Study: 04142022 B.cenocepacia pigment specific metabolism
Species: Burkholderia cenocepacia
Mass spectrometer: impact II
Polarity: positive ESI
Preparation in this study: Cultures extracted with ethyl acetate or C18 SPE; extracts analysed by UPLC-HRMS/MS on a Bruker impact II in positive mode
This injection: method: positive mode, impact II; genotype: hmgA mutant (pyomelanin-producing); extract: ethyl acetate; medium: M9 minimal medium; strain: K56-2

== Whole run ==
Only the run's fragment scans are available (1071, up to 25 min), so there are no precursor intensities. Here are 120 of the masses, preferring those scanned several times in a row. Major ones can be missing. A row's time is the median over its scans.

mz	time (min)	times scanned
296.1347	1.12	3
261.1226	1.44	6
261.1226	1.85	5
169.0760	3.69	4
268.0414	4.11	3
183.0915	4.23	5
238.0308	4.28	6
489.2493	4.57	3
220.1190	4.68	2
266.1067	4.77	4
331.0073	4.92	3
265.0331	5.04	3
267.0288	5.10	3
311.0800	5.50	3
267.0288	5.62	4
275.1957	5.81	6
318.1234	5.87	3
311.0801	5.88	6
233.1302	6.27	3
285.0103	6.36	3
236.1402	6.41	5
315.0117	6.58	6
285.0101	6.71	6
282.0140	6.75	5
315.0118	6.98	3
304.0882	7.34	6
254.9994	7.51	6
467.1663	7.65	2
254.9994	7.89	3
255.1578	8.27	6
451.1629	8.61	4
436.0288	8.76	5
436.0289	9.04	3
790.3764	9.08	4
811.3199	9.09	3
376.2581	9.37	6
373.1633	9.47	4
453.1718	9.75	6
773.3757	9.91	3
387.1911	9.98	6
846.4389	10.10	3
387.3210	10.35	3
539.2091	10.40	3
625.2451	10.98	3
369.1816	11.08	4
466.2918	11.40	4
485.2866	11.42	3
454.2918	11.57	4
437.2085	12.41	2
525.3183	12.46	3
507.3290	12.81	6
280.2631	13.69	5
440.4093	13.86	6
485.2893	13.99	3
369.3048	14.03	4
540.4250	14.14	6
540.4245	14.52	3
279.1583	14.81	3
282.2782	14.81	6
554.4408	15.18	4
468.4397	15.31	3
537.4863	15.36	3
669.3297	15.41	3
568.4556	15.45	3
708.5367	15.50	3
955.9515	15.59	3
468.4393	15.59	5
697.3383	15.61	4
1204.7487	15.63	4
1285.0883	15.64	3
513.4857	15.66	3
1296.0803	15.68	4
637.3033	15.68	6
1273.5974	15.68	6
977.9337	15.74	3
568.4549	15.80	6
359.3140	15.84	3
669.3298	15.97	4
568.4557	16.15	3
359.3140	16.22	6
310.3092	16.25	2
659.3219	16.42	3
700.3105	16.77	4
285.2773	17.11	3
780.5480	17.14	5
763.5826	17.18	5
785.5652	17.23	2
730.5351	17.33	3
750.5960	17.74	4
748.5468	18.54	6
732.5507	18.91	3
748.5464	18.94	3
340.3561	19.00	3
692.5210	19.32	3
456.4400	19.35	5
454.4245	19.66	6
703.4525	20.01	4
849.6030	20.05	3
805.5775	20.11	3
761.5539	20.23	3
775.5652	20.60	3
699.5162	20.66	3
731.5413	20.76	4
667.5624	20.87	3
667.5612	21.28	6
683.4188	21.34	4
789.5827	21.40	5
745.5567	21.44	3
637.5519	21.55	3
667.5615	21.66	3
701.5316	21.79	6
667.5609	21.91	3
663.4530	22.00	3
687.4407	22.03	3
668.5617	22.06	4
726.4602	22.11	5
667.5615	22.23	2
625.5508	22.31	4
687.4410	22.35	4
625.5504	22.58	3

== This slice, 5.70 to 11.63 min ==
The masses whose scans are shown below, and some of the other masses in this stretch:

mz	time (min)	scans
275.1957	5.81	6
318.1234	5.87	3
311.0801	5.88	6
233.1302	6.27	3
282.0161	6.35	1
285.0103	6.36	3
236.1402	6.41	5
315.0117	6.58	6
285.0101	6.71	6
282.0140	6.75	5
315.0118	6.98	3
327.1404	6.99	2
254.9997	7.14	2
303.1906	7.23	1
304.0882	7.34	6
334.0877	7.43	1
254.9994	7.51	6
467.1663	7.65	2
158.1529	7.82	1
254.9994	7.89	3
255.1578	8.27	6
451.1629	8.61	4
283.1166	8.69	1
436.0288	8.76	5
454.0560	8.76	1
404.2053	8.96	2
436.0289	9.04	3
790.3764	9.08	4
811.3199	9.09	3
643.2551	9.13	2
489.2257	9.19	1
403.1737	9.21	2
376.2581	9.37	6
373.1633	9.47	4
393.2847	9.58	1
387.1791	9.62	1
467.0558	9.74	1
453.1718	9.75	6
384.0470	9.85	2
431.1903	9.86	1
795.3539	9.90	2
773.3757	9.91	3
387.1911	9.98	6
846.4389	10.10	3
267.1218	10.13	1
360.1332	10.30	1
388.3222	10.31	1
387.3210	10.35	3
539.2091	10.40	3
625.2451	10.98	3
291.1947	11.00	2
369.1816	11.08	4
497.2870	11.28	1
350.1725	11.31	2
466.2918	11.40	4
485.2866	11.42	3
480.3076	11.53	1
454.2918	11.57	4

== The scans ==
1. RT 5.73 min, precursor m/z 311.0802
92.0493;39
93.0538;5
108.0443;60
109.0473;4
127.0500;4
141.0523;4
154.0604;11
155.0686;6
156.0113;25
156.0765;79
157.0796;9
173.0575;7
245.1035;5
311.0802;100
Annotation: Level 2: Sulfadimethoxine | C12H14N4O4S | [M+H]+ | COc1cc(NS(=O)(=O)c2ccc(N)cc2)nc(OC)n1 Alternative with the same formula: Sulfadoxine (COc1ncnc(NS(=O)(=O)c2ccc(N)cc2)c1OC). Compound class: Benzene and substituted derivatives.
Annotated peaks: 92.0493 C6H6N+ | 108.0443 C6H6NO+ | 127.0500 C5H7N2O2+ | 154.0604 C6H8N3O2+ | 156.0113 C6H6NO2S+ | 156.0765 C6H10N3O2+ | 245.1035 C12H13N4O2+ (loss of H2O2S) | 311.0802 C12H15N4O4S+ (precursor)

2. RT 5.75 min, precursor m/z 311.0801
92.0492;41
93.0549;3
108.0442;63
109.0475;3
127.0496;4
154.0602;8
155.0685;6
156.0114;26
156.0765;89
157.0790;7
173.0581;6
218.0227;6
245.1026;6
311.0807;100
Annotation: Putatively Sulfadimethoxine (C12H14N4O4S, [M+H]+): COc1cc(NS(=O)(=O)c2ccc(N)cc2)nc(OC)n1 Ambiguous: Sulfadoxine (COc1ncnc(NS(=O)(=O)c2ccc(N)cc2)c1OC) fits too.
Annotated peaks: 92.0492 C6H6N+ | 108.0442 C6H6NO+ | 127.0496 C5H7N2O2+ | 154.0602 C6H8N3O2+ | 156.0114 C6H6NO2S+ | 156.0765 C6H10N3O2+ | 218.0227 C6H8N3O4S+ (loss of C6H7N) | 245.1026 C12H13N4O2+ (loss of H2O2S) | 311.0807 C12H15N4O4S+ (precursor)

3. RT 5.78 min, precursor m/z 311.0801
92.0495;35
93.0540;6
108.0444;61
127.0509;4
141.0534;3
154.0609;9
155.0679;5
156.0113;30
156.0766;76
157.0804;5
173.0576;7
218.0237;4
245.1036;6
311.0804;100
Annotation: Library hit: Sulfadimethoxine; C12H14N4O4S; [M+H]+; COc1cc(NS(=O)(=O)c2ccc(N)cc2)nc(OC)n1. Ambiguous: Sulfadoxine (COc1ncnc(NS(=O)(=O)c2ccc(N)cc2)c1OC) fits too. Class: Benzenoids > Benzene and substituted derivatives.
Annotated peaks: 92.0495 C6H6N+ | 108.0444 C6H6NO+ | 141.0534 C7H9O3+ | 154.0609 C6H8N3O2+ | 156.0113 C6H6NO2S+ | 156.0766 C6H10N3O2+ | 218.0237 C6H8N3O4S+ (loss of C6H7N) | 245.1036 C12H13N4O2+ (loss of H2O2S) | 311.0804 C12H15N4O4S+ (precursor)

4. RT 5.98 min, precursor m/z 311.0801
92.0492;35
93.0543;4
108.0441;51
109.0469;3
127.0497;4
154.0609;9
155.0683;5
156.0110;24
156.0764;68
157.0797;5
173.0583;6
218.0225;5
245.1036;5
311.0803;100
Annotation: [M+H]+ of Sulfadimethoxine (C12H14N4O4S); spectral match. COc1cc(NS(=O)(=O)c2ccc(N)cc2)nc(OC)n1 Alternative with the same formula: Sulfadoxine (COc1ncnc(NS(=O)(=O)c2ccc(N)cc2)c1OC). (Benzenoids / Benzene and substituted derivatives).
Annotated peaks: 92.0492 C6H6N+ | 108.0441 C6H6NO+ | 127.0497 C5H7N2O2+ | 154.0609 C6H8N3O2+ | 156.0110 C6H6NO2S+ | 156.0764 C6H10N3O2+ | 218.0225 C6H8N3O4S+ (loss of C6H7N) | 245.1036 C12H13N4O2+ (loss of H2O2S) | 311.0803 C12H15N4O4S+ (precursor)

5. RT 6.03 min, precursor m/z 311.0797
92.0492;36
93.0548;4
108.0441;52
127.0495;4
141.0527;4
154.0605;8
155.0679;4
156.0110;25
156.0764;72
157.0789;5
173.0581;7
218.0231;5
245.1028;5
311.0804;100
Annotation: Level 2: Sulfadimethoxine | C12H14N4O4S | [M+H]+ | O(C)c1cc(NS(=O)(=O)c2ccc(N)cc2)nc(OC)n1 Alternative with the same formula: Sulfadoxine (COc1ncnc(NS(=O)(=O)c2ccc(N)cc2)c1OC). Belongs to Benzenoids / Benzene and substituted derivatives.
Annotated peaks: 92.0492 C6H6N+ | 108.0441 C6H6NO+ | 127.0495 C5H7N2O2+ | 154.0605 C6H8N3O2+ | 156.0110 C6H6NO2S+ | 156.0764 C6H10N3O2+ | 218.0231 C6H8N3O4S+ (loss of C6H7N) | 245.1028 C12H13N4O2+ (loss of H2O2S) | 311.0804 C12H15N4O4S+ (precursor)

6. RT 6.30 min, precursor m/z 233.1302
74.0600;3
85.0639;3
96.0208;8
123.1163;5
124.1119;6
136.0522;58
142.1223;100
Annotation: Fragments with one fitting formula: 124.1119 C8H14N+, 123.1163 C9H15+.

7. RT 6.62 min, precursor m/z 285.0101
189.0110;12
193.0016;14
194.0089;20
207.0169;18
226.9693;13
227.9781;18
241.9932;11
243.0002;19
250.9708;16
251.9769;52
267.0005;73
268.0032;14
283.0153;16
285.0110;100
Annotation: Precursor loses H2O to 267.0005, C2H2O to 243.0002.

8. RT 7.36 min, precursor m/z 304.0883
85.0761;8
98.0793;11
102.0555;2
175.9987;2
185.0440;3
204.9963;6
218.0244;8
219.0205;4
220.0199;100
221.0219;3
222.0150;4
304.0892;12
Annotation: Fragments with one fitting formula: 85.0761 C4H9N2+. Tentative formulas, best first: C9H14N5O7+, score 0.12.

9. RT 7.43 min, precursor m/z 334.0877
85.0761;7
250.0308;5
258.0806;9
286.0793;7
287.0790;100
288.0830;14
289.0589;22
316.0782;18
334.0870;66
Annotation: Precursor loses H2O to 316.0782. Fragments with one fitting formula: 85.0761 C4H9N2+.

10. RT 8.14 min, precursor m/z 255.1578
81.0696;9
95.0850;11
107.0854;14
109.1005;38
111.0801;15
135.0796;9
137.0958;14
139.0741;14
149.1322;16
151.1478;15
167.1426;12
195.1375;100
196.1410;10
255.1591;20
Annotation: Likely formula C14H22O4 ([M+H]+, ion C14H23O4+). (p = 0.88).
Annotated peaks: 81.0696 C6H9+ | 95.0850 C7H11+ | 107.0854 C8H11+ | 109.1005 C8H13+ | 111.0801 C7H11O+ | 135.0796 C9H11O+ | 137.0958 C9H13O+ | 139.0741 C8H11O2+ | 149.1322 C11H17+ | 151.1478 C11H19+ | 167.1426 C11H19O+ (loss of C3H4O3) | 195.1375 C12H19O2+ (loss of C2H4O2) | 255.1591 C14H23O4+ (precursor)

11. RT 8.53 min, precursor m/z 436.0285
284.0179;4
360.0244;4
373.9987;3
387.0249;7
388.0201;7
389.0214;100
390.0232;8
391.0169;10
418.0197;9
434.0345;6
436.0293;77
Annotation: Formula only (level 4): ion C15H11FN7O4S2+; adduct uncertain.
Annotated peaks: 389.0214 C15H11N5O4S2+• | 418.0197 C15H9FN7O3S2+ (loss of H2O) | 436.0293 C15H11FN7O4S2+ (precursor)

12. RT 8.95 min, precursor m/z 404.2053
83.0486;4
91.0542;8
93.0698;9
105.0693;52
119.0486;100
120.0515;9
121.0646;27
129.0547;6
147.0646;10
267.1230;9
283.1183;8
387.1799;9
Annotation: Likely formula C22H26O6 ([M+NH4]+, ion C22H30NO6+). (p = 0.99).
Annotated peaks: 83.0486 C5H7O+ | 91.0542 C7H7+ | 93.0698 C7H9+ | 105.0693 C8H9+ | 119.0486 C8H7O+ | 121.0646 C8H9O+ | 129.0547 C6H9O3+ | 147.0646 C6H11O4+ | 267.1230 C14H19O5+ | 283.1183 C14H19O6+ | 387.1799 C22H27O6+ (loss of NH3)
Structure candidates for C22H26O6 [M+NH4]+, most likely first: Cc1ccc(C2OC3COC(c4ccc(C)cc4)OC3C(C(O)CO)O2)cc1: 0.44 | Cc1ccc(C2OCC(C(O)C(O)C3COC(c4ccc(C)cc4)O3)O2)cc1: 0.07 | Cc1ccc(C2OCC(C3OC(c4ccc(C)cc4)OC3C(O)CO)O2)cc1: 0.04 | Cc1cccc(C2OC3COC(c4cccc(C)c4)OC3C(C(O)CO)O2)c1: 0.03 | not listed: 0.42

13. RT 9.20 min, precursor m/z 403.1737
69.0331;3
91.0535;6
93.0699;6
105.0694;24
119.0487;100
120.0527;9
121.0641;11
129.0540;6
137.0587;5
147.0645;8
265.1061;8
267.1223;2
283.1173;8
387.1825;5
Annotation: Likely formula C22H26O7 ([M+H]+, ion C22H27O7+). (p = 0.96). Class: Benzene and substituted derivatives.
Annotated peaks: 91.0535 C7H7+ | 93.0699 C7H9+ | 105.0694 C8H9+ | 119.0487 C8H7O+ | 121.0641 C8H9O+ | 129.0540 C6H9O3+ | 137.0587 C8H9O2+ | 147.0645 C6H11O4+ | 265.1061 C14H17O5+ | 283.1173 C14H19O6+
Structure candidates for C22H26O7 [M+H]+, most likely first: Cc1ccc(C2OC3COC(c4ccc(CO)cc4)OC3C(C(O)CO)O2)cc1 (in silico): 0.06 | Cc1ccc(C2OCC3OC(c4ccc(CO)cc4)OC(C(O)CO)C3O2)cc1 (in silico): 0.04 | Cc1ccc(C(=O)OCC(O)C(O)C(O)C2COC(c3ccc(C)cc3)O2)cc1 (in silico): 0.04 | not listed: 0.86

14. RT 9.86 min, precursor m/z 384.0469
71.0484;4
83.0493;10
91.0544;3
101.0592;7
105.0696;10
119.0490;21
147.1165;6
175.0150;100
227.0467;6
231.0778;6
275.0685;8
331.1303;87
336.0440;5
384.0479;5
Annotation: Fragments with one fitting formula: 147.1165 C11H15+, 105.0696 C8H9+, 83.0493 C5H7O+.

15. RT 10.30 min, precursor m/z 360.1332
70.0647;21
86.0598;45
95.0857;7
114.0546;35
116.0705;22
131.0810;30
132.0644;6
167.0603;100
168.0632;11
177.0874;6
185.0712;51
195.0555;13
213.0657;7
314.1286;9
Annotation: Tentative composition C21H18N3O3+. (p = 0.73).
Annotated peaks: 70.0647 C4H8N+ | 86.0598 C4H8NO+ | 95.0857 C7H11+ | 114.0546 C5H8NO2+ | 116.0705 C5H10NO2+ | 132.0644 C5H10NO3+ | 167.0603 C11H7N2+ | 185.0712 C11H9N2O+ | 195.0555 C12H7N2O+ | 213.0657 C12H9N2O2+ | 314.1286 C20H16N3O+ (loss of CH2O2)
Structure candidates for C21H17N3O3 [M+H]+, most likely first: O=C(NC(Cc1ccccc1)C(=O)O)c1cc2c(cn1)[nH]c1ccccc12: 0.10 | O=C(NC(Cc1ccccc1)C(=O)O)c1nccc2c1[nH]c1ccccc12: 0.04 | not listed: 0.86

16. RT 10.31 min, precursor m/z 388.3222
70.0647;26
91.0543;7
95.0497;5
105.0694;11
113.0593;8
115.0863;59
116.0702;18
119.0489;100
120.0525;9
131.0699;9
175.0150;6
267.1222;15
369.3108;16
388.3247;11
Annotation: Likely formula C21H42N2O4 ([M+H]+, ion C21H43N2O4+). The selected precursor is its M+1 isotope peak. (p = 0.73)

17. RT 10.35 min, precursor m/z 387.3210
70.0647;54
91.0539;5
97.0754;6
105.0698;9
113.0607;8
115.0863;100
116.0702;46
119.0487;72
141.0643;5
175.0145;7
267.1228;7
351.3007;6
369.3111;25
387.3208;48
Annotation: Level 3: related to FA 16:1 amide of ornithine, with +H2O (+18.0106 Da). That gives C21H43N2O4+. The link is tentative.
Annotated peaks: 70.0647 C4H8N+ | 91.0539 C7H7+ | 97.0754 C5H9N2+ | 105.0698 C8H9+ | 115.0863 C5H11N2O+ | 116.0702 C5H10NO2+ | 351.3007 C21H39N2O2+ (loss of 2 H2O) | 369.3111 C21H41N2O3+ (loss of H2O) | 387.3208 C21H43N2O4+ (precursor)

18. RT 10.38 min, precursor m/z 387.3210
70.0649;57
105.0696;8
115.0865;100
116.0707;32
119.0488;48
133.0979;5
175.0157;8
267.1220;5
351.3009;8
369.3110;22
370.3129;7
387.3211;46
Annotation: Likely formula C21H42N2O4 ([M+H]+, ion C21H43N2O4+). (p = 1.00). Class: Carboxylic acids and derivatives.
Annotated peaks: 70.0649 C4H8N+ | 105.0696 C8H9+ | 115.0865 C5H11N2O+ | 116.0707 C5H10NO2+ | 119.0488 C8H7O+ | 351.3009 C21H39N2O2+ (loss of 2 H2O) | 369.3110 C21H41N2O3+ (loss of H2O) | 387.3211 C21H43N2O4+ (precursor)

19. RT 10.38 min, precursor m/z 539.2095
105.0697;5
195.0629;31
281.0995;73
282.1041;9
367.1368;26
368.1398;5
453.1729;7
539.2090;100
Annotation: Ion formula C24H36NaO12+; adduct and structure open. (p = 1.00).
Annotated peaks: 105.0697 C8H9+ | 195.0629 C8H12NaO4+ | 281.0995 C12H18NaO6+ | 539.2090 C24H36NaO12+ (precursor)

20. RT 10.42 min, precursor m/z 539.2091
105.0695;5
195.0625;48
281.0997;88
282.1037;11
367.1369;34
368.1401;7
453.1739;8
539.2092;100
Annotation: Ion formula C24H36NaO12+; adduct and structure open. (p = 1.00).
Annotated peaks: 105.0695 C8H9+ | 195.0625 C8H12NaO4+ | 539.2092 C24H36NaO12+ (precursor)

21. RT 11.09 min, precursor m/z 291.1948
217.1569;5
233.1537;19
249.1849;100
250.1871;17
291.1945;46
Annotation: Ion formula C18H27O3+; adduct and structure open. (p = 0.99).
Annotated peaks: 217.1569 C15H21O+ (loss of C3H6O2) | 233.1537 C15H21O2+ (loss of C3H6O) | 249.1849 C16H25O2+ (loss of C2H2O) | 291.1945 C18H27O3+ (precursor)

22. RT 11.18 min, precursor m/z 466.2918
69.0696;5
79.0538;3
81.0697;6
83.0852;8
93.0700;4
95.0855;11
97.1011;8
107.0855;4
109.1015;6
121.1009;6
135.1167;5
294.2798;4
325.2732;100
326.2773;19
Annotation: LPE 17:1, C22H44NO7P, [M+H]+; lysophosphatidylethanolamine by its class-specific fragments.
Annotated peaks: 69.0696 C5H9+ | 81.0697 C6H9+ | 83.0852 C6H11+ | 95.0855 C7H11+ | 97.1011 C7H13+ | 109.1015 C8H13+ | 121.1009 C9H13+ | 135.1167 C10H15+ | 325.2732 C20H37O3+

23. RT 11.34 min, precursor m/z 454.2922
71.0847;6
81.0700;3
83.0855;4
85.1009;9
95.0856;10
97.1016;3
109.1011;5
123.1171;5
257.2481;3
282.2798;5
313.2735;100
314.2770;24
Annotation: Level 3: LPE 16:0 | C21H44NO7P | [M+H]+. Branching and the place of the chain on the backbone are not determined.
Annotated peaks: 71.0847 C5H11+ | 83.0855 C6H11+ | 85.1009 C6H13+ | 95.0856 C7H11+ | 109.1011 C8H13+ | 123.1171 C9H15+ | 282.2798 C18H36NO+ | 313.2735 C19H37O3+

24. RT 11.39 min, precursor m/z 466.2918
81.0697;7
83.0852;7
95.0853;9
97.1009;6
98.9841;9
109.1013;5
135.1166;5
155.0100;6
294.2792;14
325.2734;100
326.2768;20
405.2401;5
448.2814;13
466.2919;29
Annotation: lysophosphatidylethanolamine; LPE 17:1; C22H44NO7P; [M+H]+.
Annotated peaks: 81.0697 C6H9+ | 83.0852 C6H11+ | 95.0853 C7H11+ | 97.1009 C7H13+ | 98.9841 H4O4P+ | 109.1013 C8H13+ | 135.1166 C10H15+ | 155.0100 C3H8O5P+ | 294.2792 C19H36NO+ | 325.2734 C20H37O3+ | 405.2401 C20H38O6P+ (loss of C2H7NO) | 448.2814 C22H43NO6P+ (loss of H2O) | 466.2919 C22H45NO7P+ (precursor)

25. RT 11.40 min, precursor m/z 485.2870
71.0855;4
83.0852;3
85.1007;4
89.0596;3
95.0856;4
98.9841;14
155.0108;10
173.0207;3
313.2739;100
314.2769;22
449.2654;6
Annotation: C22H45O9P, seen as [M+H]+: LPG 16:0.
Annotated peaks: 155.0108 C3H8O5P+ | 173.0207 C3H10O6P+ | 313.2739 C19H37O3+ | 449.2654 C22H42O7P+ (loss of 2 H2O)

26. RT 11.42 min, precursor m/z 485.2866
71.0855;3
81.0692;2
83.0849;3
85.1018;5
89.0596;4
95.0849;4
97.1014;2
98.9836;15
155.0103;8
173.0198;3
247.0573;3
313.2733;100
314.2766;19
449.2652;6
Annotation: [M+H]+ of C22H45O9P. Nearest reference: LPG 16:0; the fit is partial.
Annotated peaks: 155.0103 C3H8O5P+ | 173.0198 C3H10O6P+ | 247.0573 C6H16O8P+ | 313.2733 C19H37O3+ | 449.2652 C22H42O7P+ (loss of 2 H2O)

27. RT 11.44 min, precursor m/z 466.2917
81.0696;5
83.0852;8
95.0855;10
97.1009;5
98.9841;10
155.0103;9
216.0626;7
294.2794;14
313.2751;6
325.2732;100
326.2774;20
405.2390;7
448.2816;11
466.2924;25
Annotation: Level 3: LPE 17:1 | C22H44NO7P | [M+H]+. The chain is known only by its carbons and double bonds.
Annotated peaks: 81.0696 C6H9+ | 83.0852 C6H11+ | 95.0855 C7H11+ | 97.1009 C7H13+ | 98.9841 H4O4P+ | 155.0103 C3H8O5P+ | 216.0626 C5H15NO6P+ | 294.2794 C19H36NO+ | 325.2732 C20H37O3+ | 405.2390 C20H38O6P+ (loss of C2H7NO) | 448.2816 C22H43NO6P+ (loss of H2O) | 466.2924 C22H45NO7P+ (precursor)

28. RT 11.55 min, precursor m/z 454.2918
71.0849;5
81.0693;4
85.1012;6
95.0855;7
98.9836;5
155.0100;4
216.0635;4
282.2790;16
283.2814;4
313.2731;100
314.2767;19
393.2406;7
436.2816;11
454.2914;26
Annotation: LPE 16:0, C21H44NO7P, [M+H]+; lysophosphatidylethanolamine by its class-specific fragments.
Annotated peaks: 71.0849 C5H11+ | 81.0693 C6H9+ | 85.1012 C6H13+ | 95.0855 C7H11+ | 98.9836 H4O4P+ | 155.0100 C3H8O5P+ | 282.2790 C18H36NO+ | 313.2731 C19H37O3+ | 393.2406 C19H38O6P+ (loss of C2H7NO) | 436.2816 C21H43NO6P+ (loss of H2O) | 454.2914 C21H45NO7P+ (precursor)

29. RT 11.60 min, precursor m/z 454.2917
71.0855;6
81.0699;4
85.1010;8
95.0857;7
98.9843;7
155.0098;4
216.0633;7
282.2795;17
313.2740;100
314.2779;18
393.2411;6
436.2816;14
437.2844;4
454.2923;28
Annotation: [M+H]+ of LPE 16:0, C21H44NO7P (rule-based lipid annotation).
Annotated peaks: 71.0855 C5H11+ | 81.0699 C6H9+ | 85.1010 C6H13+ | 95.0857 C7H11+ | 98.9843 H4O4P+ | 155.0098 C3H8O5P+ | 216.0633 C5H15NO6P+ | 282.2795 C18H36NO+ | 313.2740 C19H37O3+ | 393.2411 C19H38O6P+ (loss of C2H7NO) | 436.2816 C21H43NO6P+ (loss of H2O) | 454.2923 C21H45NO7P+ (precursor)

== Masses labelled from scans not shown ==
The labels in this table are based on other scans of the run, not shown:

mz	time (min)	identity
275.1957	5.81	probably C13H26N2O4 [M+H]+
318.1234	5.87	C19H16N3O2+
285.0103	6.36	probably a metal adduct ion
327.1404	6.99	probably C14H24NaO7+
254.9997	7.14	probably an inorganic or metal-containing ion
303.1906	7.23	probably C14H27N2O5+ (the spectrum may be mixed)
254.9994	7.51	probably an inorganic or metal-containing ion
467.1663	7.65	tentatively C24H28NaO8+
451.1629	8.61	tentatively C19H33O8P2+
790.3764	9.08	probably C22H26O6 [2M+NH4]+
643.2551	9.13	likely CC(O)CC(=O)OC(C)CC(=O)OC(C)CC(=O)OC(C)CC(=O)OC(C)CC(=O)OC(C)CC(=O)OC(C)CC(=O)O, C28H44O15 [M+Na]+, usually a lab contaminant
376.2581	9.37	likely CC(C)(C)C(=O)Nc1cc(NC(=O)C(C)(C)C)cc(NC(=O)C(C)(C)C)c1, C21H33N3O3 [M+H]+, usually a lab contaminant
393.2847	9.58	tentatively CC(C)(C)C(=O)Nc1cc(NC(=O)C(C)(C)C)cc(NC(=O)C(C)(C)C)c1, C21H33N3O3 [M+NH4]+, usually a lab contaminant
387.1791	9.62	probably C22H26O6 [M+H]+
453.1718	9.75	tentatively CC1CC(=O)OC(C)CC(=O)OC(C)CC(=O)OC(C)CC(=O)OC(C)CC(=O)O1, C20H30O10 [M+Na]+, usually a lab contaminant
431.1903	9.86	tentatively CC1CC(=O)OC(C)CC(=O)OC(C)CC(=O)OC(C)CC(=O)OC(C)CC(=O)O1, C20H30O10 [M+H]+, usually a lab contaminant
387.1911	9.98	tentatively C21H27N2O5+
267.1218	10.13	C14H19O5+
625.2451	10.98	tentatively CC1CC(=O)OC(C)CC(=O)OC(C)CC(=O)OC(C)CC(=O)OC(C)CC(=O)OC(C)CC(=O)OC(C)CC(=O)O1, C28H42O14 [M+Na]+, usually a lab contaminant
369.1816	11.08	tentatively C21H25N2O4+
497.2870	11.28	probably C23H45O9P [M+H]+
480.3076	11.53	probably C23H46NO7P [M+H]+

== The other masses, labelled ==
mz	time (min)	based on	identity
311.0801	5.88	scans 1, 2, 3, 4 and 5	putatively Sulfadimethoxine or an isomer, C12H14N4O4S [M+H]+, often an added standard
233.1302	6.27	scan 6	not assigned
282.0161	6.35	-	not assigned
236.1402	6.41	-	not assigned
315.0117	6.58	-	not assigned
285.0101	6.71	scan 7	not assigned
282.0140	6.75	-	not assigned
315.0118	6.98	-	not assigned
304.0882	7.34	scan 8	not assigned
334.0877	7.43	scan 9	not assigned
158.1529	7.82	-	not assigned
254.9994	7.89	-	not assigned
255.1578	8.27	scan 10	probably C14H22O4 [M+H]+
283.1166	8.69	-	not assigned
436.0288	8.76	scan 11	C15H11FN7O4S2+
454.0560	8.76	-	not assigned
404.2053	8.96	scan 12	probably C22H26O6 [M+NH4]+
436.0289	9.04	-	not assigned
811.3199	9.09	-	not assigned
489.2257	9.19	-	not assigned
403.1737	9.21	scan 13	probably C22H26O7 [M+H]+
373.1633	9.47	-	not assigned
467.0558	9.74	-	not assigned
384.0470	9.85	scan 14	not assigned
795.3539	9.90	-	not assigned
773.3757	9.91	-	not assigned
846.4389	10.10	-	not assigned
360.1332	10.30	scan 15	tentatively C21H18N3O3+
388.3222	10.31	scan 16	perhaps an isotope peak of C21H43N2O4+
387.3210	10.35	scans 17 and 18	probably C21H42N2O4 [M+H]+
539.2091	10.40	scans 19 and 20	C24H36NaO12+
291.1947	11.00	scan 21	C18H27O3+
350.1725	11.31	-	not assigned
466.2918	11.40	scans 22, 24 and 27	LPE 17:1, C22H44NO7P [M+H]+
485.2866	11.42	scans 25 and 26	putatively LPG 16:0, C22H45O9P [M+H]+
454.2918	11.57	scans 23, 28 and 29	LPE 16:0, C21H44NO7P [M+H]+